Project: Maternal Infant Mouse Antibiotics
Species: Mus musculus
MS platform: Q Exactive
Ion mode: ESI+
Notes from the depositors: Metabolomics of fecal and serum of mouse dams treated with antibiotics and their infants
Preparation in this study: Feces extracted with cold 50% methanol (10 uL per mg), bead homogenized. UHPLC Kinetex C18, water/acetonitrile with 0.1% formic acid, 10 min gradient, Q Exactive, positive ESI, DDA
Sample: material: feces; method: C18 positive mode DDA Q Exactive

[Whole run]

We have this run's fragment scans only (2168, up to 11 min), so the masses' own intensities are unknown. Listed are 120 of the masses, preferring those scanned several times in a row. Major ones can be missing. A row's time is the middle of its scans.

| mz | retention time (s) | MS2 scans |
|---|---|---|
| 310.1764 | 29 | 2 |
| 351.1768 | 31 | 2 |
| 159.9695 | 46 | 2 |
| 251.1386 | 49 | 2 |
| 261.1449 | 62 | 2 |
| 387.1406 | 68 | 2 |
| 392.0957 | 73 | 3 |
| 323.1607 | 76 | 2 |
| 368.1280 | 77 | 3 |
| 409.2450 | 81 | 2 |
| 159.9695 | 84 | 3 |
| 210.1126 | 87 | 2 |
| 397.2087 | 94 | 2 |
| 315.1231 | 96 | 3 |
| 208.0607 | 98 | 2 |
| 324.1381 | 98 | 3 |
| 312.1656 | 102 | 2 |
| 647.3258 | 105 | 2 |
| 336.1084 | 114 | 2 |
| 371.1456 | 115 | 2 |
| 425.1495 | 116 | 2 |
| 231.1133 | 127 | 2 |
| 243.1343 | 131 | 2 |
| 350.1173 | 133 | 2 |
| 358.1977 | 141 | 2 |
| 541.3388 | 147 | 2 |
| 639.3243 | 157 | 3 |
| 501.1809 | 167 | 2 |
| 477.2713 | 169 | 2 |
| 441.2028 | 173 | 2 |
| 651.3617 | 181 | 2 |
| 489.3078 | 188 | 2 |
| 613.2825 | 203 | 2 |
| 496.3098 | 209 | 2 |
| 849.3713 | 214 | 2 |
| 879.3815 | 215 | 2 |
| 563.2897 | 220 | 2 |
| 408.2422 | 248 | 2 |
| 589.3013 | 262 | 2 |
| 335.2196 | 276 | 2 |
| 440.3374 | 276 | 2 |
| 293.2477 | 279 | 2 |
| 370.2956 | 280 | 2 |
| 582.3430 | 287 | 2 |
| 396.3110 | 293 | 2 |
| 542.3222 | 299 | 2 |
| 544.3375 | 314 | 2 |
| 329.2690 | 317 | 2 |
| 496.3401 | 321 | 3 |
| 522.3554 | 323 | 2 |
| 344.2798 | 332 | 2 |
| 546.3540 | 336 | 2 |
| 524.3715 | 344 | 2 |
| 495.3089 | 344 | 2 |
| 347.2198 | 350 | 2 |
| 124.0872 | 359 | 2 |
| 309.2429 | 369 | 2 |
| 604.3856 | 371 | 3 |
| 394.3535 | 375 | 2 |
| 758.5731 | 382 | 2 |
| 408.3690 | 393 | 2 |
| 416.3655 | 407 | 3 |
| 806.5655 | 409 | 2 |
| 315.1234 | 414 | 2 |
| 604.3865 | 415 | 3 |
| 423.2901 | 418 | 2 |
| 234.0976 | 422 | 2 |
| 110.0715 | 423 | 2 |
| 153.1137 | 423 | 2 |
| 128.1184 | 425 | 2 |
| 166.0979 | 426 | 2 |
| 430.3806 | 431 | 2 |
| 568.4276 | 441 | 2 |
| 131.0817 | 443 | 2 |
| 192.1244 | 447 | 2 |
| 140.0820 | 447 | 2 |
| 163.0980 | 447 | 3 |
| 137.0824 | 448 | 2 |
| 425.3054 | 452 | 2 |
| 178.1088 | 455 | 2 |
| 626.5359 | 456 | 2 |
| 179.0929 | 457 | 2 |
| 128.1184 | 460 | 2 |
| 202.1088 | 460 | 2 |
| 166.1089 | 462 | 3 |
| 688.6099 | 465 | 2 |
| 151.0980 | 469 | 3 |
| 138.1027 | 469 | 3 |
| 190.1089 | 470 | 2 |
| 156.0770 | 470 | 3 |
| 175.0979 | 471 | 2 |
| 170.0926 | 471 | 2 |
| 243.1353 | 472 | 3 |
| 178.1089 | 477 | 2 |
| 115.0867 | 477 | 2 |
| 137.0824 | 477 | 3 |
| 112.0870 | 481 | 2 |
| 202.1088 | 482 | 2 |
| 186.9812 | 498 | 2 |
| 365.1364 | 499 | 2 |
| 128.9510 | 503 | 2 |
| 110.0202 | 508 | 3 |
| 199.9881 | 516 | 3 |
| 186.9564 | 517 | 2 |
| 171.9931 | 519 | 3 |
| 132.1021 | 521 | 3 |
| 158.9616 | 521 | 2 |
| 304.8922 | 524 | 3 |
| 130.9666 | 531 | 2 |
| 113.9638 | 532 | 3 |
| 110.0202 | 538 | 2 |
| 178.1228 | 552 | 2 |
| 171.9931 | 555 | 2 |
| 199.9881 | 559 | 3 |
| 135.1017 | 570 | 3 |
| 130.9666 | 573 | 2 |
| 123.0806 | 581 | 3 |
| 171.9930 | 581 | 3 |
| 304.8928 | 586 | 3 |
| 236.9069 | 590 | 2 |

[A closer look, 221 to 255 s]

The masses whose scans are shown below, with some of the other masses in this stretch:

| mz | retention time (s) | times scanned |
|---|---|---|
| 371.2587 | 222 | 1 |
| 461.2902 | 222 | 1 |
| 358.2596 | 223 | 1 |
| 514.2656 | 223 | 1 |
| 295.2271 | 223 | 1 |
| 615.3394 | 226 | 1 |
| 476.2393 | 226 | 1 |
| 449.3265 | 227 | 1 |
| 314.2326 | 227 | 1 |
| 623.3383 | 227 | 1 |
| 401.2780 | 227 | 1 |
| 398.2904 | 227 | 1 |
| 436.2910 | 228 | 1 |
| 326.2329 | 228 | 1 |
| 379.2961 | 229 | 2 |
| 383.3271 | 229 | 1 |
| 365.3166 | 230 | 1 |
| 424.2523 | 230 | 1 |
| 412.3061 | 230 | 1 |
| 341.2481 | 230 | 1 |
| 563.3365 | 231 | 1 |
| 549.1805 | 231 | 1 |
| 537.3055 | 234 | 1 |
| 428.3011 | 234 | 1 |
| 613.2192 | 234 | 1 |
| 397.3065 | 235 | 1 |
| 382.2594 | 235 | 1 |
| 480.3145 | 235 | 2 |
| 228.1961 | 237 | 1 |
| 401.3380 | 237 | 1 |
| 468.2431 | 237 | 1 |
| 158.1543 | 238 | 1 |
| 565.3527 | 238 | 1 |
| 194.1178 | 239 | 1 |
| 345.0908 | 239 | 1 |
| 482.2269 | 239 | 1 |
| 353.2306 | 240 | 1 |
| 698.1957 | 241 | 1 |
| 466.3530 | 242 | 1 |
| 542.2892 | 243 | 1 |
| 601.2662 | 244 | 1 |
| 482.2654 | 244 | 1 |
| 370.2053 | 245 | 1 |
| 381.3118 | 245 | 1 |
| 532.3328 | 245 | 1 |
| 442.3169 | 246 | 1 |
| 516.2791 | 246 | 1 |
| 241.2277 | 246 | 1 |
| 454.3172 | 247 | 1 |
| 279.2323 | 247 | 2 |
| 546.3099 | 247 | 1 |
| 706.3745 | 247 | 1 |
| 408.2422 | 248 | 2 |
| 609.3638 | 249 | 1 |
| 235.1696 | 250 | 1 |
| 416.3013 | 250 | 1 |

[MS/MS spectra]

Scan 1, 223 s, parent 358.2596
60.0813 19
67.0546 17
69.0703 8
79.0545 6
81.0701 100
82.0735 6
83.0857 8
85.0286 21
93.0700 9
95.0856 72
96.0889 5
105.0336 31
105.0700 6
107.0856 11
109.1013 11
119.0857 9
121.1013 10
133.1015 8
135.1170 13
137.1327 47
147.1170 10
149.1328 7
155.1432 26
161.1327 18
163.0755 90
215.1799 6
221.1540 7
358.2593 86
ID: Ion formula probably C19H36NO5+. Estimated probability 0.78.
Fragment ions:
- 358.2593: C19H36NO5+ (precursor)
- 215.1799: C16H23+
- 163.0755: C10H11O2+
- 161.1327: C12H17+
- 155.1432: C10H19O+
- 149.1328: C11H17+
- 147.1170: C11H15+
- 137.1327: C10H17+
- 135.1170: C10H15+
- 133.1015: C10H13+
- 121.1013: C9H13+
- 119.0857: C9H11+
- 109.1013: C8H13+
- 107.0856: C8H11+
- 105.0700: C8H9+
- 105.0336: C7H5O+
- 95.0856: C7H11+
- 93.0700: C7H9+
- 85.0286: C4H5O2+
- 83.0857: C6H11+
- 81.0701: C6H9+
- 79.0545: C6H7+
- 69.0703: C5H9+
- 67.0546: C5H7+
- 60.0813: C3H10N+

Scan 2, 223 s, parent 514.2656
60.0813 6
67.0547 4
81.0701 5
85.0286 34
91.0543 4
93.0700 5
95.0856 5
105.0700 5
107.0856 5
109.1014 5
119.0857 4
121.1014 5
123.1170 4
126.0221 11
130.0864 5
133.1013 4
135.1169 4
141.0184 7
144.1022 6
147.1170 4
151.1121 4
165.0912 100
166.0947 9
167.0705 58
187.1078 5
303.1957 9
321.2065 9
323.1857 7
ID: Ion C25H40NO10+, likely [M+NH4]+ of C25H36O10; structure open. Estimated probability 0.92. Likely class: Organooxygen compounds.
Possible structures for C25H36O10 [M+NH4]+ (probability):
- alpha-CMBHC glucuronide, Cc1c(C)c2c(c(C)c1OC1OC(C(=O)O)C(O)C(O)C1O)CCC(C)(CCCC(C)C(=O)O)O2: 0.31
- Cc1c(C)c2c(c(C)c1O)CCC(C)(CCCC(C)C(=O)OC1OC(C(=O)O)C(O)C(O)C1O)O2 (in silico): 0.04
- something else: 0.65
Fragment ions:
- 323.1857: C18H27O5+
- 321.2065: C19H29O4+
- 303.1957: C19H27O3+
- 167.0705: C9H11O3+
- 165.0912: C10H13O2+
- 141.0184: C6H5O4+
- 133.1013: C10H13+
- 121.1014: C9H13+
- 109.1014: C8H13+
- 107.0856: C8H11+
- 105.0700: C8H9+
- 95.0856: C7H11+
- 93.0700: C7H9+
- 85.0286: C4H5O2+
- 81.0701: C6H9+

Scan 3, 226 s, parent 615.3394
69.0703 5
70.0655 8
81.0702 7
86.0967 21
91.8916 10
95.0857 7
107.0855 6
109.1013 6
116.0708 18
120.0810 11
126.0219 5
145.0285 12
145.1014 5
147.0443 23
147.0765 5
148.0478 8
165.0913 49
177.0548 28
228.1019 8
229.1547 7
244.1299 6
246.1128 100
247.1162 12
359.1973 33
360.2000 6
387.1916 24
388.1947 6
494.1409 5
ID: Small ions: 165.0913 C10H13O2+, 145.1014 C11H13+, 120.0810 C8H10N+, 116.0708 C5H10NO2+, 109.1013 C8H13+, 107.0855 C8H11+, 95.0857 C7H11+, 86.0967 C5H12N+, 81.0702 C6H9+, 70.0655 C4H8N+. Ranked ion formulas (unconfirmed): C32H47N4O8+, score 0.21.

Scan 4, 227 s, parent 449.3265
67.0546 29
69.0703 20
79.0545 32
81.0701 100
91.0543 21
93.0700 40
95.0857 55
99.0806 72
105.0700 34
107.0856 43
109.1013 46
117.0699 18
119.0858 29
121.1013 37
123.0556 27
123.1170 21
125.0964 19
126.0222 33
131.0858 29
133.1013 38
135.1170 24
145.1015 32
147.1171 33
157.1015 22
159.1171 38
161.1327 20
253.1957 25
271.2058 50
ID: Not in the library, but it fragments like Methyl Deoxycholate (COC(=O)CCC(C)C1CCC2C3CCC4CC(O)CCC4(C)C3CC(O)C12C) offset by +42.0106 = +C2H2O. Likely C27H44O5, observed as [M+H]+. The scaffold is a hypothesis.
Fragment ions:
- 161.1327: C12H17+
- 159.1171: C12H15+
- 157.1015: C12H13+
- 147.1171: C11H15+
- 145.1015: C11H13+
- 135.1170: C10H15+
- 133.1013: C10H13+
- 131.0858: C10H11+
- 125.0964: C8H13O+
- 123.1170: C9H15+
- 121.1013: C9H13+
- 119.0858: C9H11+
- 117.0699: C9H9+
- 109.1013: C8H13+
- 107.0856: C8H11+
- 105.0700: C8H9+
- 99.0806: C6H11O+
- 95.0857: C7H11+
- 93.0700: C7H9+
- 91.0543: C7H7+
- 81.0701: C6H9+
- 79.0545: C6H7+
- 69.0703: C5H9+
- 67.0546: C5H7+

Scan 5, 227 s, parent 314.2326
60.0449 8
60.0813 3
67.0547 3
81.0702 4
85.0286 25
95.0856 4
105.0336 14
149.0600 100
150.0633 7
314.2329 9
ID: The ion is best explained as C17H32NO4+.
Fragment ions:
- 314.2329: C17H32NO4+ (precursor)
- 149.0600: C9H9O2+
- 105.0336: C7H5O+
- 85.0286: C4H5O2+
- 81.0702: C6H9+
- 60.0449: C2H6NO+

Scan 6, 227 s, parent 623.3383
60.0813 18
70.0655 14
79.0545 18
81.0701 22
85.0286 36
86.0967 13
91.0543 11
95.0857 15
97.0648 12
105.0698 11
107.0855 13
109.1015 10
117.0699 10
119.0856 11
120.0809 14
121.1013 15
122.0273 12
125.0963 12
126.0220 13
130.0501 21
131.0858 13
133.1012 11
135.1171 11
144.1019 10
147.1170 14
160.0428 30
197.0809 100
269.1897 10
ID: Small ions: 147.1170 C11H15+, 144.1019 C7H14NO2+, 135.1171 C10H15+, 133.1012 C10H13+, 131.0858 C10H11+, 130.0501 C5H8NO3+, 125.0963 C8H13O+, 121.1013 C9H13+, 120.0809 C8H10N+, 119.0856 C9H11+, 117.0699 C9H9+, 109.1015 C8H13+, 107.0855 C8H11+, 105.0698 C8H9+, 97.0648 C6H9O+, 95.0857 C7H11+, 91.0543 C7H7+, 86.0967 C5H12N+, 85.0286 C4H5O2+, 81.0701 C6H9+, 79.0545 C6H7+, 70.0655 C4H8N+, 60.0813 C3H10N+.

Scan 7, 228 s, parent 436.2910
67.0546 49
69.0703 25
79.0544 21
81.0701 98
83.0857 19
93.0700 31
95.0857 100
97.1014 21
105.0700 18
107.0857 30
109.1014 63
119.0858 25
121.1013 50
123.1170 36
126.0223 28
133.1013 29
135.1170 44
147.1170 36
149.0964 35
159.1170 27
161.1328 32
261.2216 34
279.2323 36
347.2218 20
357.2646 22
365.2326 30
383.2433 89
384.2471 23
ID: Ion C21H42NO8+, likely [M+NH4]+ of C21H38O8; structure open. Estimated probability 0.92.
Fragment ions:
- 383.2433: C21H35O6+ (2 H2O + NH3 lost)
- 365.2326: C21H33O5+
- 357.2646: C20H37O5+ (CH5NO3 lost)
- 347.2218: C21H31O4+
- 279.2323: C18H31O2+
- 261.2216: C18H29O+
- 161.1328: C12H17+
- 159.1170: C12H15+
- 149.0964: C10H13O+
- 147.1170: C11H15+
- 135.1170: C10H15+
- 133.1013: C10H13+
- 123.1170: C9H15+
- 121.1013: C9H13+
- 119.0858: C9H11+
- 109.1014: C8H13+
- 107.0857: C8H11+
- 105.0700: C8H9+
- 97.1014: C7H13+
- 95.0857: C7H11+
- 93.0700: C7H9+
- 83.0857: C6H11+
- 81.0701: C6H9+
- 79.0544: C6H7+
- 69.0703: C5H9+
- 67.0546: C5H7+

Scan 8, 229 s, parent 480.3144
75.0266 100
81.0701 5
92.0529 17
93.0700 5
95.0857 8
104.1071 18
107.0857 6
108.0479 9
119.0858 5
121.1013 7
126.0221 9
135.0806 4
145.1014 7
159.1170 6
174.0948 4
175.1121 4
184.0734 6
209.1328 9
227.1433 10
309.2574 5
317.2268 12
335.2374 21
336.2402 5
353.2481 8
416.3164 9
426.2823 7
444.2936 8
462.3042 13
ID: Ion C27H46NO4S+, likely [M+H]+ of C27H45NO4S; structure open. Estimated probability 0.92. Likely class: Steroids and steroid derivatives.
Possible structures for C27H45NO4S [M+H]+ (probability):
- CSCCNC(=O)CCC(C)C1CCC2C3C(O)CC4CC(O)CCC4(C)C3CC(=O)C12C (in silico): 0.21
- something else: 0.79
Fragment ions:
- 462.3042: C27H44NO3S+ (H2O lost)
- 444.2936: C27H42NO2S+ (2 H2O lost)
- 426.2823: C27H40NOS+ (3 H2O lost)
- 416.3164: C26H42NO3+ (CH4OS lost)
- 353.2481: C24H33O2+
- 335.2374: C24H31O+
- 317.2268: C24H29+
- 309.2574: C23H33+
- 227.1433: C16H19O+
- 209.1328: C16H17+
- 175.1121: C12H15O+
- 174.0948: C8H16NOS+
- 159.1170: C12H15+
- 145.1014: C11H13+
- 135.0806: C9H11O+
- 126.0221: C2H8NO3S+
- 121.1013: C9H13+
- 119.0858: C9H11+
- 108.0479: C3H10NOS+
- 107.0857: C8H11+
- 104.1071: C5H14NO+
- 95.0857: C7H11+
- 93.0700: C7H9+
- 92.0529: C3H10NS+
- 81.0701: C6H9+
- 75.0266: C3H7S+

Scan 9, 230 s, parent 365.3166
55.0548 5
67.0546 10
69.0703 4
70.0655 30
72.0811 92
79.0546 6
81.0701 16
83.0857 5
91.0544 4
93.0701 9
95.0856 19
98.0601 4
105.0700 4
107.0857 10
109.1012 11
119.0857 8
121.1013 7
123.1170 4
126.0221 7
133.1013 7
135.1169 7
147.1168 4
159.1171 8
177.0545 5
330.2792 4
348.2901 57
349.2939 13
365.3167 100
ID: The ion is C22H41N2O2+. Estimated probability 0.99.
Fragment ions:
- 365.3167: C22H41N2O2+ (precursor)
- 348.2901: C22H38NO2+ (NH3 lost)
- 330.2792: C22H36NO+ (H2O + NH3 lost)
- 159.1171: C12H15+
- 147.1168: C11H15+
- 135.1169: C10H15+
- 133.1013: C10H13+
- 123.1170: C9H15+
- 121.1013: C9H13+
- 119.0857: C9H11+
- 109.1012: C8H13+
- 107.0857: C8H11+
- 105.0700: C8H9+
- 98.0601: C5H8NO+
- 95.0856: C7H11+
- 93.0701: C7H9+
- 91.0544: C7H7+
- 83.0857: C6H11+
- 81.0701: C6H9+
- 79.0546: C6H7+
- 72.0811: C4H10N+
- 70.0655: C4H8N+
- 69.0703: C5H9+
- 67.0546: C5H7+
- 55.0548: C4H7+

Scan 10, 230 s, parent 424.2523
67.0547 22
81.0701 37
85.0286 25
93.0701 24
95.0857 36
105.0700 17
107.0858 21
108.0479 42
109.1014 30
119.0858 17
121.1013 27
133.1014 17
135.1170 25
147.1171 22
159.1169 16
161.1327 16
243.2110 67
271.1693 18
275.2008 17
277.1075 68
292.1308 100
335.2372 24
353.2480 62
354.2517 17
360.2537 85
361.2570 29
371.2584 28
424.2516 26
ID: Small ions: 161.1327 C12H17+, 159.1169 C12H15+, 147.1171 C11H15+, 135.1170 C10H15+, 133.1014 C10H13+, 121.1013 C9H13+, 119.0858 C9H11+, 109.1014 C8H13+, 107.0858 C8H11+, 105.0700 C8H9+, 95.0857 C7H11+, 93.0701 C7H9+, 85.0286 C4H5O2+, 81.0701 C6H9+, 67.0547 C5H7+.

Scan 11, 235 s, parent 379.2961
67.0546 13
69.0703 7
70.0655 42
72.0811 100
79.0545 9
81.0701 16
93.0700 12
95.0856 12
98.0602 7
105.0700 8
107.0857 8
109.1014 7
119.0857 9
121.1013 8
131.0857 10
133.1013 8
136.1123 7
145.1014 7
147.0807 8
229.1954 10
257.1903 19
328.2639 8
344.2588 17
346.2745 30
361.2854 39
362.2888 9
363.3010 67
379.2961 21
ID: Ion formula probably C22H39N2O3+. Estimated probability 0.89.
Fragment ions:
- 379.2961: C22H39N2O3+ (precursor)
- 361.2854: C22H37N2O2+ (H2O lost)
- 344.2588: C22H34NO2+ (H2O + NH3 lost)
- 229.1954: C17H25+
- 147.0807: C10H11O+
- 145.1014: C11H13+
- 136.1123: C9H14N+
- 133.1013: C10H13+
- 131.0857: C10H11+
- 121.1013: C9H13+
- 119.0857: C9H11+
- 109.1014: C8H13+
- 107.0857: C8H11+
- 105.0700: C8H9+
- 98.0602: C5H8NO+
- 95.0856: C7H11+
- 93.0700: C7H9+
- 81.0701: C6H9+
- 79.0545: C6H7+
- 72.0811: C4H10N+
- 70.0655: C4H8N+
- 69.0703: C5H9+
- 67.0546: C5H7+

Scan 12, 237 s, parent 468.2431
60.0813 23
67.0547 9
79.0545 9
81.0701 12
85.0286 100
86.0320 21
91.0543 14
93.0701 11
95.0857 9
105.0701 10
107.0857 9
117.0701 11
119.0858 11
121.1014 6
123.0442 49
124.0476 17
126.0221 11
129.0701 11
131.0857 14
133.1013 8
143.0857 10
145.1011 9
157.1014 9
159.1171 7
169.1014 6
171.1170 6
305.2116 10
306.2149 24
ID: Small ions: 171.1170 C13H15+, 169.1014 C13H13+, 159.1171 C12H15+, 157.1014 C12H13+, 145.1011 C11H13+, 143.0857 C11H11+, 133.1013 C10H13+, 131.0857 C10H11+, 129.0701 C10H9+, 123.0442 C7H7O2+, 121.1014 C9H13+, 119.0858 C9H11+, 117.0701 C9H9+, 107.0857 C8H11+, 105.0701 C8H9+, 95.0857 C7H11+, 93.0701 C7H9+, 91.0543 C7H7+, 85.0286 C4H5O2+, 81.0701 C6H9+, 79.0545 C6H7+, 67.0547 C5H7+, 60.0813 C3H10N+.

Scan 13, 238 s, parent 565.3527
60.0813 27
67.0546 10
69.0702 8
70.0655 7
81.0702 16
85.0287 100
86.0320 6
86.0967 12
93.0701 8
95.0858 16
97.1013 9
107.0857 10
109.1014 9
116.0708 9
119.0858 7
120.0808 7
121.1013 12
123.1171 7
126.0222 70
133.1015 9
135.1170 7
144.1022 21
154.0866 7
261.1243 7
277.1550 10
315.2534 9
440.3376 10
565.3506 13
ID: Ion C27H53N2O8S+, likely [M+H]+ of C27H52N2O8S; structure open. Estimated probability 0.88. Likely class: Fatty Acyls. This scan alone may not settle the call.
Possible structures for C27H52N2O8S [M+H]+ (probability):
- C[N+](C)(C)CC(CC(=O)[O-])OC(=O)CCCCCCCCCCCCCCCCC(=O)NCCS(=O)(=O)O (in silico): 0.17
- something else: 0.83
Fragment ions:
- 565.3506: C27H53N2O8S+ (precursor)
- 440.3376: C25H46NO5+
- 315.2534: C18H35O4+
- 277.1550: C15H21N2O3+
- 261.1243: C14H17N2O3+
- 154.0866: C8H12NO2+
- 144.1022: C7H14NO2+
- 135.1170: C10H15+
- 133.1015: C10H13+
- 126.0222: C2H8NO3S+
- 123.1171: C9H15+
- 121.1013: C9H13+
- 120.0808: C8H10N+
- 119.0858: C9H11+
- 116.0708: C5H10NO2+
- 109.1014: C8H13+
- 107.0857: C8H11+
- 97.1013: C7H13+
- 95.0858: C7H11+
- 93.0701: C7H9+
- 86.0967: C5H12N+
- 85.0287: C4H5O2+
- 81.0702: C6H9+
- 70.0655: C4H8N+
- 69.0702: C5H9+
- 67.0546: C5H7+
- 60.0813: C3H10N+

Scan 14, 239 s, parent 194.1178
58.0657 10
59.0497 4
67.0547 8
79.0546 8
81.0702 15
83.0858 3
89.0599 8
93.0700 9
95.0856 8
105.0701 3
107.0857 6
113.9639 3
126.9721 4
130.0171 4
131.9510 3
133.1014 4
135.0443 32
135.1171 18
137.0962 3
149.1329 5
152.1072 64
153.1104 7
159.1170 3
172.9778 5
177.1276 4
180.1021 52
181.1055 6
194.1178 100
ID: Ion formula probably C11H16NO2+. Estimated probability 0.74.
Fragment ions:
- 194.1178: C11H16NO2+ (precursor)
- 180.1021: C10H14NO2+ (CH2 lost)
- 152.1072: C9H14NO+ (C2H2O lost)
- 137.0962: C9H13O+ (C2H3NO lost)
- 135.1171: C10H15+ (CHNO2 lost)
- 135.0443: C8H7O2+ (C3H9N lost)
- 133.1014: C10H13+ (CH3NO2 lost)
- 107.0857: C8H11+ (C3H5NO2 lost)
- 105.0701: C8H9+ (C3H7NO2 lost)
- 95.0856: C7H11+ (C4H5NO2 lost)
- 93.0700: C7H9+
- 83.0858: C6H11+
- 81.0702: C6H9+
- 79.0546: C6H7+
- 67.0547: C5H7+
- 59.0497: C3H7O+
- 58.0657: C3H8N+

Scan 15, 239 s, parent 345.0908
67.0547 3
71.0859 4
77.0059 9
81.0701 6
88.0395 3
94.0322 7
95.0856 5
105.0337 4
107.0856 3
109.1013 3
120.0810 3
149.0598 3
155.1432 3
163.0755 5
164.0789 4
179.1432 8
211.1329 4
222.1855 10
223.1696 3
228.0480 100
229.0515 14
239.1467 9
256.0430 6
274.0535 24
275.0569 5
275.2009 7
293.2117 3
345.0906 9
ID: Ranked ion formulas (unconfirmed): C17H17N2O4S+, score 0.68. The first would be C17H16N2O4S as [M+H]+. If C17H17N2O4S+: assigned ions: 274.0535 C14H12NO3S+, 256.0430 C14H10NO2S+, 228.0480 C13H10NOS+, 163.0755 C10H11O2+, 95.0856 C7H11+, 94.0322 C2H8NOS+, 81.0701 C6H9+, 77.0059 C2H5OS+.

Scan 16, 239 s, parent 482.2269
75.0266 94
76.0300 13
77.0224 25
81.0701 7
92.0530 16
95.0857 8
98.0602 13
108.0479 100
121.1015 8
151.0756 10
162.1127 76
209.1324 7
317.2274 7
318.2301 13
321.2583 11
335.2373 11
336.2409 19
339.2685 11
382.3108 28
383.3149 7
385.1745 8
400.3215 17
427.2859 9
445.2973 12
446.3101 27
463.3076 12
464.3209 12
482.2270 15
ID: The ion is C24H33N3NaO6+. Another ion of the same compound would help confirm this. Much of the strong signal is not assigned to this ion.

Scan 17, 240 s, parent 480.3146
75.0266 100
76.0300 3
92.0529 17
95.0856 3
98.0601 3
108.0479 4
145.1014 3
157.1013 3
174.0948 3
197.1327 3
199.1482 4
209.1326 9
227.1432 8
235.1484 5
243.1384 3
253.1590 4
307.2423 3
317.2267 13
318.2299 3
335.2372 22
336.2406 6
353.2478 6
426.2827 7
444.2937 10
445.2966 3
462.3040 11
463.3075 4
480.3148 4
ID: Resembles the [M+H]+ spectrum of a known compound (CSCCNC1CCC2(C)C(C1)CC(O)C1C2CC(O)C2(C)C(C(C)CCC(=O)O)CCC12, m/z 482.3299); the precursor differs by -H2. That gives C27H45NO4S ([M+H]+). The link is tentative.
Fragment ions:
- 480.3148: C27H46NO4S+ (precursor)
- 462.3040: C27H44NO3S+ (H2O lost)
- 444.2937: C27H42NO2S+ (2 H2O lost)
- 353.2478: C24H33O2+
- 335.2372: C24H31O+
- 317.2267: C24H29+
- 243.1384: C16H19O2+
- 227.1432: C16H19O+
- 209.1326: C16H17+
- 199.1482: C15H19+
- 197.1327: C15H17+
- 157.1013: C12H13+
- 145.1014: C11H13+
- 95.0856: C7H11+
- 92.0529: C3H10NS+
- 75.0266: C3H7S+

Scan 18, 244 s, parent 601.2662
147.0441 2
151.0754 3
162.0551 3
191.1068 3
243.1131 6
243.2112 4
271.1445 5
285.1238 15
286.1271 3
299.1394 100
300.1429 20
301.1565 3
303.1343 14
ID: The ion is C33H37N4O7+. Estimated probability 0.95. Likely class: Tetrapyrroles and derivatives.
Fragment ions:
- 303.1343: C16H19N2O4+
- 299.1394: C17H19N2O3+
- 285.1238: C16H17N2O3+
- 271.1445: C16H19N2O2+
- 243.1131: C14H15N2O2+

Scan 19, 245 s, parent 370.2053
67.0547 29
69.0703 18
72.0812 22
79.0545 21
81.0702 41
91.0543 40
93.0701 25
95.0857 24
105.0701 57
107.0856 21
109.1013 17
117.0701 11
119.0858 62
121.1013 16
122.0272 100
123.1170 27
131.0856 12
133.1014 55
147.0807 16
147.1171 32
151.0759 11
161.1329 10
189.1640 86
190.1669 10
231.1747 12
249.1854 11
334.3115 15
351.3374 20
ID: Ion C19H32NO4S+, likely [M+H]+ of C19H31NO4S; structure open. Estimated probability 0.91.
Possible structures for C19H31NO4S [M+H]+ (probability):
- CCCCCCCC=CC=CC=CC(CC(=O)O)SCC(N)C(=O)O (in silico): 0.14
- something else: 0.86
Fragment ions:
- 249.1854: C16H25O2+
- 231.1747: C16H23O+
- 189.1640: C14H21+
- 161.1329: C12H17+
- 151.0759: C9H11O2+
- 147.1171: C11H15+
- 147.0807: C10H11O+
- 133.1014: C10H13+
- 131.0856: C10H11+
- 123.1170: C9H15+
- 122.0272: C3H8NO2S+
- 121.1013: C9H13+
- 119.0858: C9H11+
- 117.0701: C9H9+
- 109.1013: C8H13+
- 107.0856: C8H11+
- 105.0701: C8H9+
- 95.0857: C7H11+
- 93.0701: C7H9+
- 91.0543: C7H7+
- 81.0702: C6H9+
- 79.0545: C6H7+
- 72.0812: C4H10N+
- 69.0703: C5H9+
- 67.0547: C5H7+

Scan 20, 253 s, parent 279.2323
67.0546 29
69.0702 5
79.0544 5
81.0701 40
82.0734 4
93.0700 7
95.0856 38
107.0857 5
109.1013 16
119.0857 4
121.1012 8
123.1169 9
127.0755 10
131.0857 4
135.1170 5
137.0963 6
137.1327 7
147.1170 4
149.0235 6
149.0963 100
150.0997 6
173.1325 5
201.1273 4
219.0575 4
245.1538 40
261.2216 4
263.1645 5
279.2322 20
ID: The ion is C18H31O2+. Estimated probability 1.00.
Fragment ions:
- 279.2322: C18H31O2+ (precursor)
- 261.2216: C18H29O+ (H2O lost)
- 149.0963: C10H13O+
- 137.1327: C10H17+
- 137.0963: C9H13O+
- 135.1170: C10H15+
- 131.0857: C10H11+
- 127.0755: C7H11O2+
- 123.1169: C9H15+
- 121.1012: C9H13+
- 109.1013: C8H13+
- 107.0857: C8H11+
- 95.0856: C7H11+
- 93.0700: C7H9+
- 81.0701: C6H9+
- 79.0544: C6H7+
- 69.0702: C5H9+
- 67.0546: C5H7+

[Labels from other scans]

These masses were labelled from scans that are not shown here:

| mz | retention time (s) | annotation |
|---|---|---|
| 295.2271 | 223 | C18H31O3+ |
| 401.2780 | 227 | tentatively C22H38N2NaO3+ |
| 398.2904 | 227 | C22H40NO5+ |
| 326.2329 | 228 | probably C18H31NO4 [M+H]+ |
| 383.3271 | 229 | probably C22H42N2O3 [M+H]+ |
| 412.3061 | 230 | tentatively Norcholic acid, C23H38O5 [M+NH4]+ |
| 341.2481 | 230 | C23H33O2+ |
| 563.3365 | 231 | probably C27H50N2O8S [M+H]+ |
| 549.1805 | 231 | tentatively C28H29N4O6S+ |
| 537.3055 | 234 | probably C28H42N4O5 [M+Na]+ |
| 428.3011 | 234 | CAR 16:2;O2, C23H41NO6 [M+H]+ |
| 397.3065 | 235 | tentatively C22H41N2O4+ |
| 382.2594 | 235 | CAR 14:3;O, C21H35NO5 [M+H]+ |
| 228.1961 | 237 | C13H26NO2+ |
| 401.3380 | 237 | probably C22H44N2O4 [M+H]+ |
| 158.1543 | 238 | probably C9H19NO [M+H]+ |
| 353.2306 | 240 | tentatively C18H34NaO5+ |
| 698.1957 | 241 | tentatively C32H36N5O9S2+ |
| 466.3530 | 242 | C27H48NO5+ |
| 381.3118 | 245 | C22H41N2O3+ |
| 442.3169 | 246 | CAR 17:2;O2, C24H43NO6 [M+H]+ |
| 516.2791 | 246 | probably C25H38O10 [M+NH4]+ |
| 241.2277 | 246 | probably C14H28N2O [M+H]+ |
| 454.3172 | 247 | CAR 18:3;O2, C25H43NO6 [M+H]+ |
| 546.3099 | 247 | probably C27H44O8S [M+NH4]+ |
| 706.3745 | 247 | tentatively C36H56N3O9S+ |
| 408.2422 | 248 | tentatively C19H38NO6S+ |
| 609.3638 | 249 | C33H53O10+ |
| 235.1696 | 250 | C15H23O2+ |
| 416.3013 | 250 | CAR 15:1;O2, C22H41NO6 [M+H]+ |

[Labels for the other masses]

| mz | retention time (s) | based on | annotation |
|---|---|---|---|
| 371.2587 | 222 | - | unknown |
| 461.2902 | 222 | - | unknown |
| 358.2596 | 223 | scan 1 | tentatively C19H36NO5+ |
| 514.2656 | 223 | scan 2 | probably C25H36O10 [M+NH4]+ |
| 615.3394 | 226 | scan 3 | unknown |
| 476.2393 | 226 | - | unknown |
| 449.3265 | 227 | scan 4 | probably C27H44O5 [M+H]+ |
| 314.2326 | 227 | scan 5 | C17H32NO4+ |
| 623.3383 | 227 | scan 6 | unknown |
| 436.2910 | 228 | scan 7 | probably C21H38O8 [M+NH4]+ |
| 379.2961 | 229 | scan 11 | tentatively C22H39N2O3+ |
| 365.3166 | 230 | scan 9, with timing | probably [M+H-H2O]+ of the molecule that gives 383.3271 (C22H42N2O3) |
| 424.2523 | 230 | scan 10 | unknown |
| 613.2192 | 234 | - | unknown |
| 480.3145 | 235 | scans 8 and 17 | probably C27H45NO4S [M+H]+ |
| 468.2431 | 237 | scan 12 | unknown |
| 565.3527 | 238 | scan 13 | probably C27H52N2O8S [M+H]+ |
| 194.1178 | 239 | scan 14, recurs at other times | tentatively C11H16NO2+ (perhaps background, or a peak's tail) |
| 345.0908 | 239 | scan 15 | unknown |
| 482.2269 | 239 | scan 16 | probably C24H33N3NaO6+ (the spectrum may be mixed) |
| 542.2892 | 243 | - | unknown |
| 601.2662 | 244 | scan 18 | C33H37N4O7+ |
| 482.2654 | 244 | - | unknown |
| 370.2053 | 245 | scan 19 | probably C19H31NO4S [M+H]+ |
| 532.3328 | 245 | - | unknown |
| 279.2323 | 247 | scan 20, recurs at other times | C18H31O2+ (perhaps background, or a peak's tail) |

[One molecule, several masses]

- At 229 s, 2 masses probably come from one molecule, C22H42N2O3: 383.3271 [M+H]+ and 365.3166 [M+H-H2O]+.